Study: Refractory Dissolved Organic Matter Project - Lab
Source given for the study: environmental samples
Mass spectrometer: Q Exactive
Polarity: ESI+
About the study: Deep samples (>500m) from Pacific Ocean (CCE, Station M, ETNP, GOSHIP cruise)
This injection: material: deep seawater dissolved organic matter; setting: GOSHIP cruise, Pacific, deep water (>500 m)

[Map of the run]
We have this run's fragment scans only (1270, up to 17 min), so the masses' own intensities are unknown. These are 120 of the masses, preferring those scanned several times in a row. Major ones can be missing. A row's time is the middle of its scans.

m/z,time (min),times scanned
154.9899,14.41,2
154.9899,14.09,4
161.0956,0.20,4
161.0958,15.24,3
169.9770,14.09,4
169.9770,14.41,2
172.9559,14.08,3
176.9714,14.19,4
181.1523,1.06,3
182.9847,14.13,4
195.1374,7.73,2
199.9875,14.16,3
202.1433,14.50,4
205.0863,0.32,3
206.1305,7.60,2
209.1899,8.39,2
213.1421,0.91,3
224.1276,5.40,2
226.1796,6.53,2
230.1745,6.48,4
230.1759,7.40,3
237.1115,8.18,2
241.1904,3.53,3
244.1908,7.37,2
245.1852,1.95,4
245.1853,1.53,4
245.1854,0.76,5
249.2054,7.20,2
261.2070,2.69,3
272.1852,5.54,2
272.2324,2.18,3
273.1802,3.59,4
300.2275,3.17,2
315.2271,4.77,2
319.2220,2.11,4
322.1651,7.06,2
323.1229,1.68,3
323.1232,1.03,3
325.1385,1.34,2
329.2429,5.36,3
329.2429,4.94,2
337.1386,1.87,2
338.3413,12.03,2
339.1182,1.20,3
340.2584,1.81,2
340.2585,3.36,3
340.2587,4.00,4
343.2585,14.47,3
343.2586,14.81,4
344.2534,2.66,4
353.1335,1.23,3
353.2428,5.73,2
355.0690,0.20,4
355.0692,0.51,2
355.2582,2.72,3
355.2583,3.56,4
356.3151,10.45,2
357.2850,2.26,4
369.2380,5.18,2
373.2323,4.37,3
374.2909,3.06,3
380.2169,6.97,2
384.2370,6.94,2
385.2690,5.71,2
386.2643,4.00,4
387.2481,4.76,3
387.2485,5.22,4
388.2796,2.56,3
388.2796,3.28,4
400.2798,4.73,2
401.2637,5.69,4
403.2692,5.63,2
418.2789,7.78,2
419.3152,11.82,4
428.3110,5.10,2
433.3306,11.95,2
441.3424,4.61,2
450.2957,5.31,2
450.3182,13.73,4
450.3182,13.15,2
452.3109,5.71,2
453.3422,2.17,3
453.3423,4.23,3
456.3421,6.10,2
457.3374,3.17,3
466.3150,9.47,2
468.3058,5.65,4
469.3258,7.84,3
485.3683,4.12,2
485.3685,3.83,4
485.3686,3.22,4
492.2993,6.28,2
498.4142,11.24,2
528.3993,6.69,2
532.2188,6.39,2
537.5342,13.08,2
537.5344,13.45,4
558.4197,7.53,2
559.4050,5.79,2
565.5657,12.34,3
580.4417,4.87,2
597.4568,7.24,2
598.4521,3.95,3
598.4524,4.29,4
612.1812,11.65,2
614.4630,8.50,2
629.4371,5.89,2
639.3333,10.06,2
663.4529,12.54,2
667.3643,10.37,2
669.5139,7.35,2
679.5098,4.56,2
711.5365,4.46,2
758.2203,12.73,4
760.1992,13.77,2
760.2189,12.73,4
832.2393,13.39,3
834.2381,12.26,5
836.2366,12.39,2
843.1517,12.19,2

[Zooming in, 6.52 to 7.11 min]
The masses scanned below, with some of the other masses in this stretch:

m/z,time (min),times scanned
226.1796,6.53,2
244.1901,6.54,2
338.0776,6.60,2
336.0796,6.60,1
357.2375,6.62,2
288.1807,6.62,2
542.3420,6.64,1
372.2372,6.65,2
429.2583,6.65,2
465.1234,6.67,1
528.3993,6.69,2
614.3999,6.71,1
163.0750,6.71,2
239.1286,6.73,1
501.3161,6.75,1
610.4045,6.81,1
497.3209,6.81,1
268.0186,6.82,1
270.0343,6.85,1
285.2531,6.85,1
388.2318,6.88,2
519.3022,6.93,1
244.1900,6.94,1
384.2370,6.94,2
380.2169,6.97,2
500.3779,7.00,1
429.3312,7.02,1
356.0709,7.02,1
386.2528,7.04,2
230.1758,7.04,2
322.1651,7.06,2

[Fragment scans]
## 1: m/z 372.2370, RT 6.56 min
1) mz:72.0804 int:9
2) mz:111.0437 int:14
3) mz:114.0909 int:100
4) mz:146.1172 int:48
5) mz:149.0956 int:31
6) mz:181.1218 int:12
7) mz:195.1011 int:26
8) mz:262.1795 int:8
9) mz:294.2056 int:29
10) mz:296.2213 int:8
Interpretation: Ion C19H34NO6+, likely [M+H]+ of C19H33NO6; structure open. Likely class: Fatty Acyls.
Annotated peaks: 296.2213: C17H30NO3+ (loss of C2H4O3); 294.2056: C17H28NO3+ (loss of C2H6O3); 262.1795: C16H24NO2+; 195.1011: C11H15O3+ (loss of C8H19NO3); 181.1218: C11H17O2+ (loss of C8H17NO4); 149.0956: C10H13O+; 146.1172: C7H16NO2+; 114.0909: C6H12NO+; 111.0437: C6H7O2+; 72.0804: C4H10N+

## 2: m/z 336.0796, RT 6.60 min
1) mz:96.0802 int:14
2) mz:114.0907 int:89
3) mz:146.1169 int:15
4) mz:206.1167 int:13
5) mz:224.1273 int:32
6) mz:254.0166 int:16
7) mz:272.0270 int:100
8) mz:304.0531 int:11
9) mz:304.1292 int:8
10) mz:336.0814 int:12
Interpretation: Ion C13H23BrNO4+, likely [M+H]+ of C13H22BrNO4; structure open. Likely class: Fatty Acyls.
Annotated peaks: 336.0814: precursor; 304.0531: C12H19BrNO3+ (loss of CH4O); 272.0270: C11H15BrNO2+; 254.0166: C11H13BrNO+; 224.1273: C12H18NO3+; 206.1167: C12H16NO2+; 146.1169: C7H16NO2+ (loss of C6H7BrO2); 114.0907: C6H12NO+; 96.0802: C6H10N+

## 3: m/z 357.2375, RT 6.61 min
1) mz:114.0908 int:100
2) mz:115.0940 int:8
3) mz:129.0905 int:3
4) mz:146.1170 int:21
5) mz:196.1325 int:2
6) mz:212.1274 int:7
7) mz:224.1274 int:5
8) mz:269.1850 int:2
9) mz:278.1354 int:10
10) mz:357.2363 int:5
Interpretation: Ion C18H33N2O5+, likely [M+H]+ of C18H32N2O5; structure open. Likely class: Fatty Acyls.
Annotated peaks: 357.2363: precursor; 224.1274: C12H18NO3+ (loss of C6H15NO2); 212.1274: C11H18NO3+ (loss of C7H15NO2); 146.1170: C7H16NO2+; 114.0908: C6H12NO+
Ranked candidates for C18H32N2O5 [M+H]+: COC(=O)CCCCCNC(=O)CCCCCNC(=O)CCC(C)=O (in silico), p=0.10; something else, p=0.90

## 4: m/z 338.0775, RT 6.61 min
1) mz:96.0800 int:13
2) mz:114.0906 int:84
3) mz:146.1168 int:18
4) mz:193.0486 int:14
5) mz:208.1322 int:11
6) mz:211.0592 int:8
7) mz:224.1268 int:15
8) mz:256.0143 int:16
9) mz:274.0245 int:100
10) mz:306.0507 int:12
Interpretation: Best ion formula, uncertain: C12H17N3NaO5S+.
Annotated peaks: 306.0507: C11H13N3NaO4S+ (loss of CH4O); 211.0592: C10H11O5+ (loss of C2H6N3NaS); 193.0486: C10H9O4+ (loss of C2H8N3NaOS); 114.0906: C6H12NO+; 96.0800: C6H10N+

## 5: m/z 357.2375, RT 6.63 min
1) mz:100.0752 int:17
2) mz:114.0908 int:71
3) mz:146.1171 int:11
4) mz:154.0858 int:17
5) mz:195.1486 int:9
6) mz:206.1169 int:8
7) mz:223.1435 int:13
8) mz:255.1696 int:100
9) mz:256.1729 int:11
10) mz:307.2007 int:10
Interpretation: Ion C18H33N2O5+, likely [M+H]+ of C18H32N2O5; structure open.
Annotated peaks: 307.2007: C17H27N2O3+; 255.1696: C13H23N2O3+ (loss of C5H10O2); 223.1435: C12H19N2O2+ (loss of C6H14O3); 195.1486: C11H19N2O+ (loss of C7H14O4); 154.0858: C8H12NO2+; 146.1171: C7H16NO2+; 114.0908: C6H12NO+; 100.0752: C5H10NO+

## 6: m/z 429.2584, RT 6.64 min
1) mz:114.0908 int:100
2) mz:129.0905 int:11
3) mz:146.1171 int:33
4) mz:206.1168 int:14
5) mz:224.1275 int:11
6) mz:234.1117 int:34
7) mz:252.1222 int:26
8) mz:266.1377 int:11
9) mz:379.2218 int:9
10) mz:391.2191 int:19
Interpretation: Ion C21H37N2O7+, likely [M+H]+ of C21H36N2O7; structure open.
Annotated peaks: 379.2218: C20H31N2O5+; 266.1377: C14H20NO4+ (loss of C7H17NO3); 252.1222: C13H18NO4+ (loss of C8H19NO3); 234.1117: C13H16NO3+; 224.1275: C12H18NO3+; 206.1168: C12H16NO2+; 146.1171: C7H16NO2+; 129.0905: C7H13O2+; 114.0908: C6H12NO+

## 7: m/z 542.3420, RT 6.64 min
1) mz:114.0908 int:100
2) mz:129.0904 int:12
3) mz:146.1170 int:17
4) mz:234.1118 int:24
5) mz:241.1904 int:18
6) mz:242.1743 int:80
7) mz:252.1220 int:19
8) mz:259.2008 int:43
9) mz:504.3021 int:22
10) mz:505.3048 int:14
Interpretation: Best ion formula, uncertain: C27H48N3O8+.
Annotated peaks: 259.2008: C13H27N2O3+; 252.1220: C13H18NO4+; 242.1743: C13H24NO3+; 241.1904: C13H25N2O2+; 234.1118: C13H16NO3+; 146.1170: C7H16NO2+; 129.0904: C7H13O2+; 114.0908: C6H12NO+

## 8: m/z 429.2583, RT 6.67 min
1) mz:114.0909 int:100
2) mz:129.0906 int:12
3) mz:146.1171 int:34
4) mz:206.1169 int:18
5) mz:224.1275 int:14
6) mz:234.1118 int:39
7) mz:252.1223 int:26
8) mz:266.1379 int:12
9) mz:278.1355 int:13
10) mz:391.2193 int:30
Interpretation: Ion C21H37N2O7+, likely [M+H]+ of C21H36N2O7; structure open.
Annotated peaks: 266.1379: C14H20NO4+ (loss of C7H17NO3); 252.1223: C13H18NO4+ (loss of C8H19NO3); 234.1118: C13H16NO3+; 224.1275: C12H18NO3+; 206.1169: C12H16NO2+; 146.1171: C7H16NO2+; 129.0906: C7H13O2+; 114.0909: C6H12NO+

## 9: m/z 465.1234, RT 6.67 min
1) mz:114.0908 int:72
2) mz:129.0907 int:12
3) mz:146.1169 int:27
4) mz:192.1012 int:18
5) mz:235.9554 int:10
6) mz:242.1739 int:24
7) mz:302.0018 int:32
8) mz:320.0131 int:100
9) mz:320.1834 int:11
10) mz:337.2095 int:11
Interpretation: By mass alone: 146.1169 C7H16NO2+, 129.0907 C7H13O2+, 114.0908 C6H12NO+.

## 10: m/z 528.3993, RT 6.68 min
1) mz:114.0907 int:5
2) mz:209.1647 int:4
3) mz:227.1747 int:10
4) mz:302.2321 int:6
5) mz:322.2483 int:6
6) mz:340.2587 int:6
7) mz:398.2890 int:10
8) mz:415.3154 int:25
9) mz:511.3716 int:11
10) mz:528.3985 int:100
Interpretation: Ion formula C28H54N3O6+; adduct and structure open.
Annotated peaks: 528.3985: precursor; 511.3716: C28H51N2O6+ (loss of NH3); 415.3154: C22H43N2O5+ (loss of C6H11NO); 398.2890: C22H40NO5+ (loss of C6H14N2O); 340.2587: C18H34N3O3+ (loss of C10H20O3); 322.2483: C18H32N3O2+; 302.2321: C16H32NO4+; 227.1747: C12H23N2O2+; 209.1647: C12H21N2O+; 114.0907: C6H12NO+

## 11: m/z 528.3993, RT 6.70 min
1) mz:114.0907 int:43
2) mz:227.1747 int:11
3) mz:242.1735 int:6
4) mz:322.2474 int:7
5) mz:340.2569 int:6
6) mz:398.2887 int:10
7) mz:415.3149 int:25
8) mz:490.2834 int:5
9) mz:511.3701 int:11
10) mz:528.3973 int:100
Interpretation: Ion formula C28H54N3O6+; adduct and structure open.
Annotated peaks: 528.3973: precursor; 511.3701: C28H51N2O6+ (loss of NH3); 415.3149: C22H43N2O5+ (loss of C6H11NO); 398.2887: C22H40NO5+ (loss of C6H14N2O); 340.2569: C18H34N3O3+ (loss of C10H20O3); 322.2474: C18H32N3O2+; 242.1735: C13H24NO3+; 227.1747: C12H23N2O2+; 114.0907: C6H12NO+

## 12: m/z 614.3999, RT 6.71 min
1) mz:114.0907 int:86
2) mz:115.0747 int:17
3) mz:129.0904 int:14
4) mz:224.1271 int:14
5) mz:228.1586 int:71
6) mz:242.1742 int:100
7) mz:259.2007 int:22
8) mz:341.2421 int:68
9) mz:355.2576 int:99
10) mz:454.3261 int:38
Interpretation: By mass alone: 129.0904 C7H13O2+, 115.0747 C6H11O2+, 114.0907 C6H12NO+. Candidate ion formulas, none certain: C31H56N3O9+ 0.20.

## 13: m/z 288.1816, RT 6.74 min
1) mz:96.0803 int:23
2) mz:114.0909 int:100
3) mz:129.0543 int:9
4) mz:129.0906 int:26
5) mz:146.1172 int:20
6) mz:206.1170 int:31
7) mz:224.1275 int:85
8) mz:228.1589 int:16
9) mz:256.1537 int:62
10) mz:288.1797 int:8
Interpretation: Ion C14H26NO5+, likely [M+H]+ of C14H25NO5; structure open. Likely class: Fatty Acyls.
Annotated peaks: 288.1797: precursor; 256.1537: C13H22NO4+ (loss of CH4O); 228.1589: C12H22NO3+ (loss of C2H4O2); 224.1275: C12H18NO3+; 206.1170: C12H16NO2+; 146.1172: C7H16NO2+ (loss of C7H10O3); 129.0906: C7H13O2+ (loss of C7H13NO3); 129.0543: C6H9O3+ (loss of C8H17NO2); 114.0909: C6H12NO+ (loss of C8H14O4); 96.0803: C6H10N+ (loss of C8H16O5)
Ranked candidates for C14H25NO5 [M+H]+: COC(=O)CCCCCNC(=O)CCCCCC(=O)O (in silico), p=0.10; COC(=O)CCCCCNC(=O)CCCCC(=O)OC (in silico), p=0.05; something else, p=0.85

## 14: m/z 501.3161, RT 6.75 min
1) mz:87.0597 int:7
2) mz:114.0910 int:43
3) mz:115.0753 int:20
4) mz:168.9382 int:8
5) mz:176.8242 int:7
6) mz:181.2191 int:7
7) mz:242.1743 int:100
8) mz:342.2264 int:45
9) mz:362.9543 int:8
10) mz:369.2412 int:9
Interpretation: Ion C25H45N2O8+, likely [M+H]+ of C25H44N2O8; structure open. This scan alone may not settle the call.
Annotated peaks: 369.2412: C24H33O3+; 342.2264: C18H32NO5+ (loss of C7H13NO3); 242.1743: C13H24NO3+; 115.0753: C6H11O2+; 114.0910: C6H12NO+

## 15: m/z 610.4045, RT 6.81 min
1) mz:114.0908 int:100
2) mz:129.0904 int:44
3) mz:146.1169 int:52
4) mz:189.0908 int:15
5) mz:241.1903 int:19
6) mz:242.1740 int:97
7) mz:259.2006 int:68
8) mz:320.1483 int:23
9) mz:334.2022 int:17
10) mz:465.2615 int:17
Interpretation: By mass alone: 146.1169 C7H16NO2+, 129.0904 C7H13O2+, 114.0908 C6H12NO+. Candidate ion formulas, none certain: C32H56N3O8+ 0.38.

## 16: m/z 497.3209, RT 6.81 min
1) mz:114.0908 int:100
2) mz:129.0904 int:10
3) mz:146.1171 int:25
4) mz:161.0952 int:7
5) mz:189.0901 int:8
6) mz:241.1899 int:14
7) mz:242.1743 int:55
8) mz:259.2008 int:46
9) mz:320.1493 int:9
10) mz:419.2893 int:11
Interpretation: By mass alone: 146.1171 C7H16NO2+, 129.0904 C7H13O2+, 114.0908 C6H12NO+.

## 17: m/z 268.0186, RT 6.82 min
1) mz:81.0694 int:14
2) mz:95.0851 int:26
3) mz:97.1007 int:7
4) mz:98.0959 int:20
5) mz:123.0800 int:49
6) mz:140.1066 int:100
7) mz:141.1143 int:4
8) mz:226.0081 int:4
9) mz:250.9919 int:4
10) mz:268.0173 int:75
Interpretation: Unassigned.

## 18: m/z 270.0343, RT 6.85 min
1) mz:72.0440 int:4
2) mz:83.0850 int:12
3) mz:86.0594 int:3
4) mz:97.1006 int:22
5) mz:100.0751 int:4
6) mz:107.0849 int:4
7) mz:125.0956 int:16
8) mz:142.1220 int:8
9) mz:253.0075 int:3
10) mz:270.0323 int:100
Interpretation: Precursor loses NH3 to 253.0075. Candidate ion formulas, none certain: C12H13ClNO2S+ 0.86. Top candidate: [M+H]+ of C12H12ClNO2S. Under C12H13ClNO2S+: assigned ions: 253.0075 C12H10ClO2S+, 107.0849 C8H11+, 100.0751 C5H10NO+, 86.0594 C4H8NO+, 83.0850 C6H11+, 72.0440 C3H6NO+.

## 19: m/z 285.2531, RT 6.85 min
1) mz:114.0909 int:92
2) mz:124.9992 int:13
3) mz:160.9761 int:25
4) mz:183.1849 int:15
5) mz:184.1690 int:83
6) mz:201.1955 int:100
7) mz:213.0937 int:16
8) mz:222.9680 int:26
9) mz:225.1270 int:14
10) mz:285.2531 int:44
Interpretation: Ion C16H33N2O2+, likely [M+H]+ of C16H32N2O2; structure open.
Annotated peaks: 285.2531: precursor; 201.1955: C11H25N2O+ (loss of C5H8O); 184.1690: C11H22NO+ (loss of C5H11NO); 183.1849: C11H23N2+ (loss of C5H10O2); 114.0909: C6H12NO+ (loss of C10H21NO)

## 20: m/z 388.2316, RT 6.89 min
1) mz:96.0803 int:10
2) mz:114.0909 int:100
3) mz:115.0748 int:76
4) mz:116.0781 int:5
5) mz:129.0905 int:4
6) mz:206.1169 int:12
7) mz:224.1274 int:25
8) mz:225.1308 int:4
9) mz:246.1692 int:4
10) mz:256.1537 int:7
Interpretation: Ion C19H34NO7+, likely [M+H]+ of C19H33NO7; structure open.
Annotated peaks: 256.1537: C13H22NO4+ (loss of C6H12O3); 224.1274: C12H18NO3+ (loss of C7H16O4); 206.1169: C12H16NO2+; 129.0905: C7H13O2+; 115.0748: C6H11O2+; 114.0909: C6H12NO+; 96.0803: C6H10N+

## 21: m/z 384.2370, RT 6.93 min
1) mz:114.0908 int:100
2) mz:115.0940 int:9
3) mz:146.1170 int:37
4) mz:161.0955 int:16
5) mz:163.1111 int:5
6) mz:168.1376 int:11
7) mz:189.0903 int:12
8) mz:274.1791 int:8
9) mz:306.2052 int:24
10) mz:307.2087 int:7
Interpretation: Ion C20H34NO6+, likely [M+H]+ of C20H33NO6; structure open.
Annotated peaks: 306.2052: C18H28NO3+ (loss of C2H6O3); 274.1791: C17H24NO2+; 189.0903: C12H13O2+; 168.1376: C10H18NO+; 163.1111: C11H15O+; 161.0955: C11H13O+; 146.1170: C7H16NO2+; 114.0908: C6H12NO+

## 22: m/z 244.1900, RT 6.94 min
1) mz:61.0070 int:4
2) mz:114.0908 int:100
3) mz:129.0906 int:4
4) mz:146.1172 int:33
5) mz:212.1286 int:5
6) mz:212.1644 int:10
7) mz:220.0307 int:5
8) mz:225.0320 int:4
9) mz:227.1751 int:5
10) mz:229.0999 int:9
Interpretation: Ion C13H26NO3+, likely [M+H]+ of C13H25NO3; structure open.
Annotated peaks: 212.1644: C12H22NO2+ (loss of CH4O); 146.1172: C7H16NO2+ (loss of C6H10O); 129.0906: C7H13O2+ (loss of C6H13NO); 114.0908: C6H12NO+ (loss of C7H14O2)
Ranked candidates for C13H25NO3 [M+H]+: methyl 6-(hexanoylamino)hexanoate, CCCCCC(=O)NCCCCCC(=O)OC, p=0.32; 6-(heptanoylamino)hexanoic acid, CCCCCCC(=O)NCCCCCC(=O)O, p=0.06; methyl 6-(4-methylpentanoylamino)hexanoate, COC(=O)CCCCCNC(=O)CCC(C)C, p=0.04; something else, p=0.58

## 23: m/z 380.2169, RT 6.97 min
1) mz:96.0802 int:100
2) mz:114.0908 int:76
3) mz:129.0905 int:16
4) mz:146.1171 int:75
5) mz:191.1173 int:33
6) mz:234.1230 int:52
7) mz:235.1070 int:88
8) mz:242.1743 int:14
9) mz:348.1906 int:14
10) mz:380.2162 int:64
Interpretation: Ion C19H30N3O5+, likely [M+H]+ of C19H29N3O5; structure open.
Annotated peaks: 380.2162: precursor; 348.1906: C18H26N3O4+ (loss of CH4O); 242.1743: C13H24NO3+ (loss of C6H6N2O2); 235.1070: C12H15N2O3+ (loss of C7H15NO2); 234.1230: C12H16N3O2+ (loss of C7H14O3); 191.1173: C11H15N2O+ (loss of C8H15NO4); 146.1171: C7H16NO2+; 129.0905: C7H13O2+; 114.0908: C6H12NO+; 96.0802: C6H10N+

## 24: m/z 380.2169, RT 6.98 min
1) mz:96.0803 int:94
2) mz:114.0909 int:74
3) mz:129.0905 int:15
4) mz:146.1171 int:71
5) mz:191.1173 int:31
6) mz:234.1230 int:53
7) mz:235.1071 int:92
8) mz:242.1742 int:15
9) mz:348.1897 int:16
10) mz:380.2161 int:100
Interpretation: Ion C19H30N3O5+, likely [M+H]+ of C19H29N3O5; structure open.
Annotated peaks: 380.2161: precursor; 348.1897: C18H26N3O4+ (loss of CH4O); 242.1742: C13H24NO3+ (loss of C6H6N2O2); 235.1071: C12H15N2O3+ (loss of C7H15NO2); 234.1230: C12H16N3O2+ (loss of C7H14O3); 191.1173: C11H15N2O+ (loss of C8H15NO4); 146.1171: C7H16NO2+; 129.0905: C7H13O2+; 114.0909: C6H12NO+; 96.0803: C6H10N+

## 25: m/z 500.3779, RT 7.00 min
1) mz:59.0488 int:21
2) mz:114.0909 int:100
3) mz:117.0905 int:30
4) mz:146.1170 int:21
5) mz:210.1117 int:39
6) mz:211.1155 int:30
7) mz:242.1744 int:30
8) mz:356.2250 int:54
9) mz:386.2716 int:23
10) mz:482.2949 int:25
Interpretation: Ion formula C24H54NO9+; adduct and structure open. Likely class: Organooxygen compounds. This scan alone may not settle the call.
Annotated peaks: 356.2250: C15H34NO8+ (loss of C9H20O); 242.1744: C13H24NO3+; 210.1117: C11H16NO3+; 117.0905: C6H13O2+; 59.0488: C3H7O+

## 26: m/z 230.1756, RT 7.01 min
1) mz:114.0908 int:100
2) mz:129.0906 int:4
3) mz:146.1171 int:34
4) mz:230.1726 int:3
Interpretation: Ion C12H24NO3+, likely [M+H]+ of C12H23NO3; structure open. Likely class: Fatty Acyls.
Annotated peaks: 230.1726: precursor; 146.1171: C7H16NO2+ (loss of C5H8O); 129.0906: C7H13O2+ (loss of C5H11NO); 114.0908: C6H12NO+ (loss of C6H12O2)
Ranked candidates for C12H23NO3 [M+H]+: methyl 6-(pentanoylamino)hexanoate, CCCCC(=O)NCCCCCC(=O)OC, p=0.26; 6-(hexanoylamino)hexanoic acid, CCCCCC(=O)NCCCCCC(=O)O, p=0.10; methyl 6-(3-methylbutanoylamino)hexanoate, COC(=O)CCCCCNC(=O)CC(C)C, p=0.09; something else, p=0.55

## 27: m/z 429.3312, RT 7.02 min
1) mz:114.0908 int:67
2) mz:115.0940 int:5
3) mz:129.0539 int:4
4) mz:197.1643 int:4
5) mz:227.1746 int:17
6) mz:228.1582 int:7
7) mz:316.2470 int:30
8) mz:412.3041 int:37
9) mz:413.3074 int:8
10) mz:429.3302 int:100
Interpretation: Best ion formula, uncertain: C23H45N2O5+.
Annotated peaks: 429.3302: precursor; 412.3041: C23H42NO5+ (loss of NH3); 316.2470: C17H34NO4+ (loss of C6H11NO); 228.1582: C12H22NO3+; 227.1746: C12H23N2O2+; 197.1643: C11H21N2O+; 129.0539: C6H9O3+; 114.0908: C6H12NO+

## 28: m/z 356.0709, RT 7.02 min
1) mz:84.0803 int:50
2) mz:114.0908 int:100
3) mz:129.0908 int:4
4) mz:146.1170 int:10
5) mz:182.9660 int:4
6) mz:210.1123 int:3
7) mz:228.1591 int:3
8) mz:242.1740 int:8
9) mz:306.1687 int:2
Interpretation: By mass alone: 146.1170 C7H16NO2+, 114.0908 C6H12NO+, 84.0803 C5H10N+. Candidate ion formulas, none certain: C16H19ClNO4S+ 0.20.

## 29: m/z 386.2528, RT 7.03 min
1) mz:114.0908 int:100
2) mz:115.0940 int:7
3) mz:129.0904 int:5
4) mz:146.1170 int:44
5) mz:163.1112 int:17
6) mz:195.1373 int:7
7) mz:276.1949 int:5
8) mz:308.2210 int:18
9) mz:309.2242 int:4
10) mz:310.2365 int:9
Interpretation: Ion C20H36NO6+, likely [M+H]+ of C20H35NO6; structure open.
Annotated peaks: 310.2365: C18H32NO3+ (loss of C2H4O3); 308.2210: C18H30NO3+ (loss of C2H6O3); 276.1949: C17H26NO2+; 195.1373: C12H19O2+ (loss of C8H17NO4); 163.1112: C11H15O+; 146.1170: C7H16NO2+; 129.0904: C7H13O2+; 114.0908: C6H12NO+

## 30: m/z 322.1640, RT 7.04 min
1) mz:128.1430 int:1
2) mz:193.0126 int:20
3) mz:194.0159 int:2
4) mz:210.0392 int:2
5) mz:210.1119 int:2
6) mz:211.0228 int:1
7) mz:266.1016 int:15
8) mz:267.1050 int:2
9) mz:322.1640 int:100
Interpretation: Ion C17H24NO5+, likely [M+H]+ of C17H23NO5; structure open.
Annotated peaks: 322.1640: precursor; 266.1016: C13H16NO5+ (loss of C4H8); 210.1119: C11H16NO3+ (loss of C6H8O2); 210.0392: C9H8NO5+ (loss of C8H16); 193.0126: C9H5O5+ (loss of C8H19N); 128.1430: C8H18N+ (loss of C9H6O5)
Ranked candidates for C17H23NO5 [M+H]+: CCCCN(CCCC)C(=O)c1cc(C(=O)O)cc(C(=O)O)c1 (in silico), p=0.16; something else, p=0.84

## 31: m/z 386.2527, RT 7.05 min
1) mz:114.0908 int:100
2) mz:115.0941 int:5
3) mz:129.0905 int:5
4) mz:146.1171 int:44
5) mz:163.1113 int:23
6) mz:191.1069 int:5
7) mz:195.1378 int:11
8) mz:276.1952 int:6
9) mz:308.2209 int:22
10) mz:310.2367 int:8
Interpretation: Ion C20H36NO6+, likely [M+H]+ of C20H35NO6; structure open.
Annotated peaks: 310.2367: C18H32NO3+ (loss of C2H4O3); 308.2209: C18H30NO3+ (loss of C2H6O3); 276.1952: C17H26NO2+; 195.1378: C12H19O2+ (loss of C8H17NO4); 163.1113: C11H15O+; 146.1171: C7H16NO2+; 129.0905: C7H13O2+; 114.0908: C6H12NO+

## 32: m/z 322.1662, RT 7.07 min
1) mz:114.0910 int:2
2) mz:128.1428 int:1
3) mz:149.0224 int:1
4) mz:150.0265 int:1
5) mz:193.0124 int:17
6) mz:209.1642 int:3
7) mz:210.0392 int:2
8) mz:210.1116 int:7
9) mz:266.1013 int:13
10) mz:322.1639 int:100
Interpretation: Ion C17H24NO5+, likely [M+H]+ of C17H23NO5; structure open.
Annotated peaks: 322.1639: precursor; 266.1013: C13H16NO5+ (loss of C4H8); 210.1116: C11H16NO3+ (loss of C6H8O2); 210.0392: C9H8NO5+ (loss of C8H16); 193.0124: C9H5O5+ (loss of C8H19N); 149.0224: C8H5O3+ (loss of C9H19NO2); 128.1428: C8H18N+ (loss of C9H6O5); 114.0910: C6H12NO+
Ranked candidates for C17H23NO5 [M+H]+: CCCCN(CCCC)C(=O)c1cc(C(=O)O)cc(C(=O)O)c1 (in silico), p=0.16; something else, p=0.84

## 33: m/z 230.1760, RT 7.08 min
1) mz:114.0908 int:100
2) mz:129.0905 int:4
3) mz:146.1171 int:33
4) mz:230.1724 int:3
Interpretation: Ion C12H24NO3+, likely [M+H]+ of C12H23NO3; structure open. Likely class: Fatty Acyls.
Annotated peaks: 230.1724: precursor; 146.1171: C7H16NO2+ (loss of C5H8O); 129.0905: C7H13O2+ (loss of C5H11NO); 114.0908: C6H12NO+ (loss of C6H12O2)
Ranked candidates for C12H23NO3 [M+H]+: methyl 6-(pentanoylamino)hexanoate, CCCCC(=O)NCCCCCC(=O)OC, p=0.26; 6-(hexanoylamino)hexanoic acid, CCCCCC(=O)NCCCCCC(=O)O, p=0.10; methyl 6-(3-methylbutanoylamino)hexanoate, COC(=O)CCCCCNC(=O)CC(C)C, p=0.09; something else, p=0.55

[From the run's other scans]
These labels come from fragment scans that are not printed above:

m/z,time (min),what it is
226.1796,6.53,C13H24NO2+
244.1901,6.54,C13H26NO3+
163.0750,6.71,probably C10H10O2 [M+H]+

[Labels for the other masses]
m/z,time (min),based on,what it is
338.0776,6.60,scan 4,tentatively C12H17N3NaO5S+
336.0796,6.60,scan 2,probably C13H22BrNO4 [M+H]+
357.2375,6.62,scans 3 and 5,probably C18H32N2O5 [M+H]+
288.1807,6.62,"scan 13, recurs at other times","probably C14H25NO5 [M+H]+ (perhaps background, or a peak's tail)"
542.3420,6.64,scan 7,tentatively C27H48N3O8+
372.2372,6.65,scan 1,probably C19H33NO6 [M+H]+
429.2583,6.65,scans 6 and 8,probably C21H36N2O7 [M+H]+
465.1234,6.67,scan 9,unlabelled
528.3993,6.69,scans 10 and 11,C28H54N3O6+
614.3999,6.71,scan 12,unlabelled
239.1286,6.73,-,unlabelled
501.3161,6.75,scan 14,probably C25H44N2O8 [M+H]+
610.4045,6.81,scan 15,unlabelled
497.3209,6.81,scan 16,unlabelled
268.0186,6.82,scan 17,unlabelled
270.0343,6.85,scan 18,unlabelled
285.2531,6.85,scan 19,probably C16H32N2O2 [M+H]+
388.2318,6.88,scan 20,probably C19H33NO7 [M+H]+
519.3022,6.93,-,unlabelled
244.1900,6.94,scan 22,probably C13H25NO3 [M+H]+
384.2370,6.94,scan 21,probably C20H33NO6 [M+H]+
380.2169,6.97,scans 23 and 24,probably C19H29N3O5 [M+H]+
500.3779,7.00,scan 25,probably C24H54NO9+
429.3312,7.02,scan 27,tentatively C23H45N2O5+
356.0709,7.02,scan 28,unlabelled
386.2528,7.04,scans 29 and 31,probably C20H35NO6 [M+H]+
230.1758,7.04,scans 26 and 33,probably C12H23NO3 [M+H]+
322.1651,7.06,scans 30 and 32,probably C17H23NO5 [M+H]+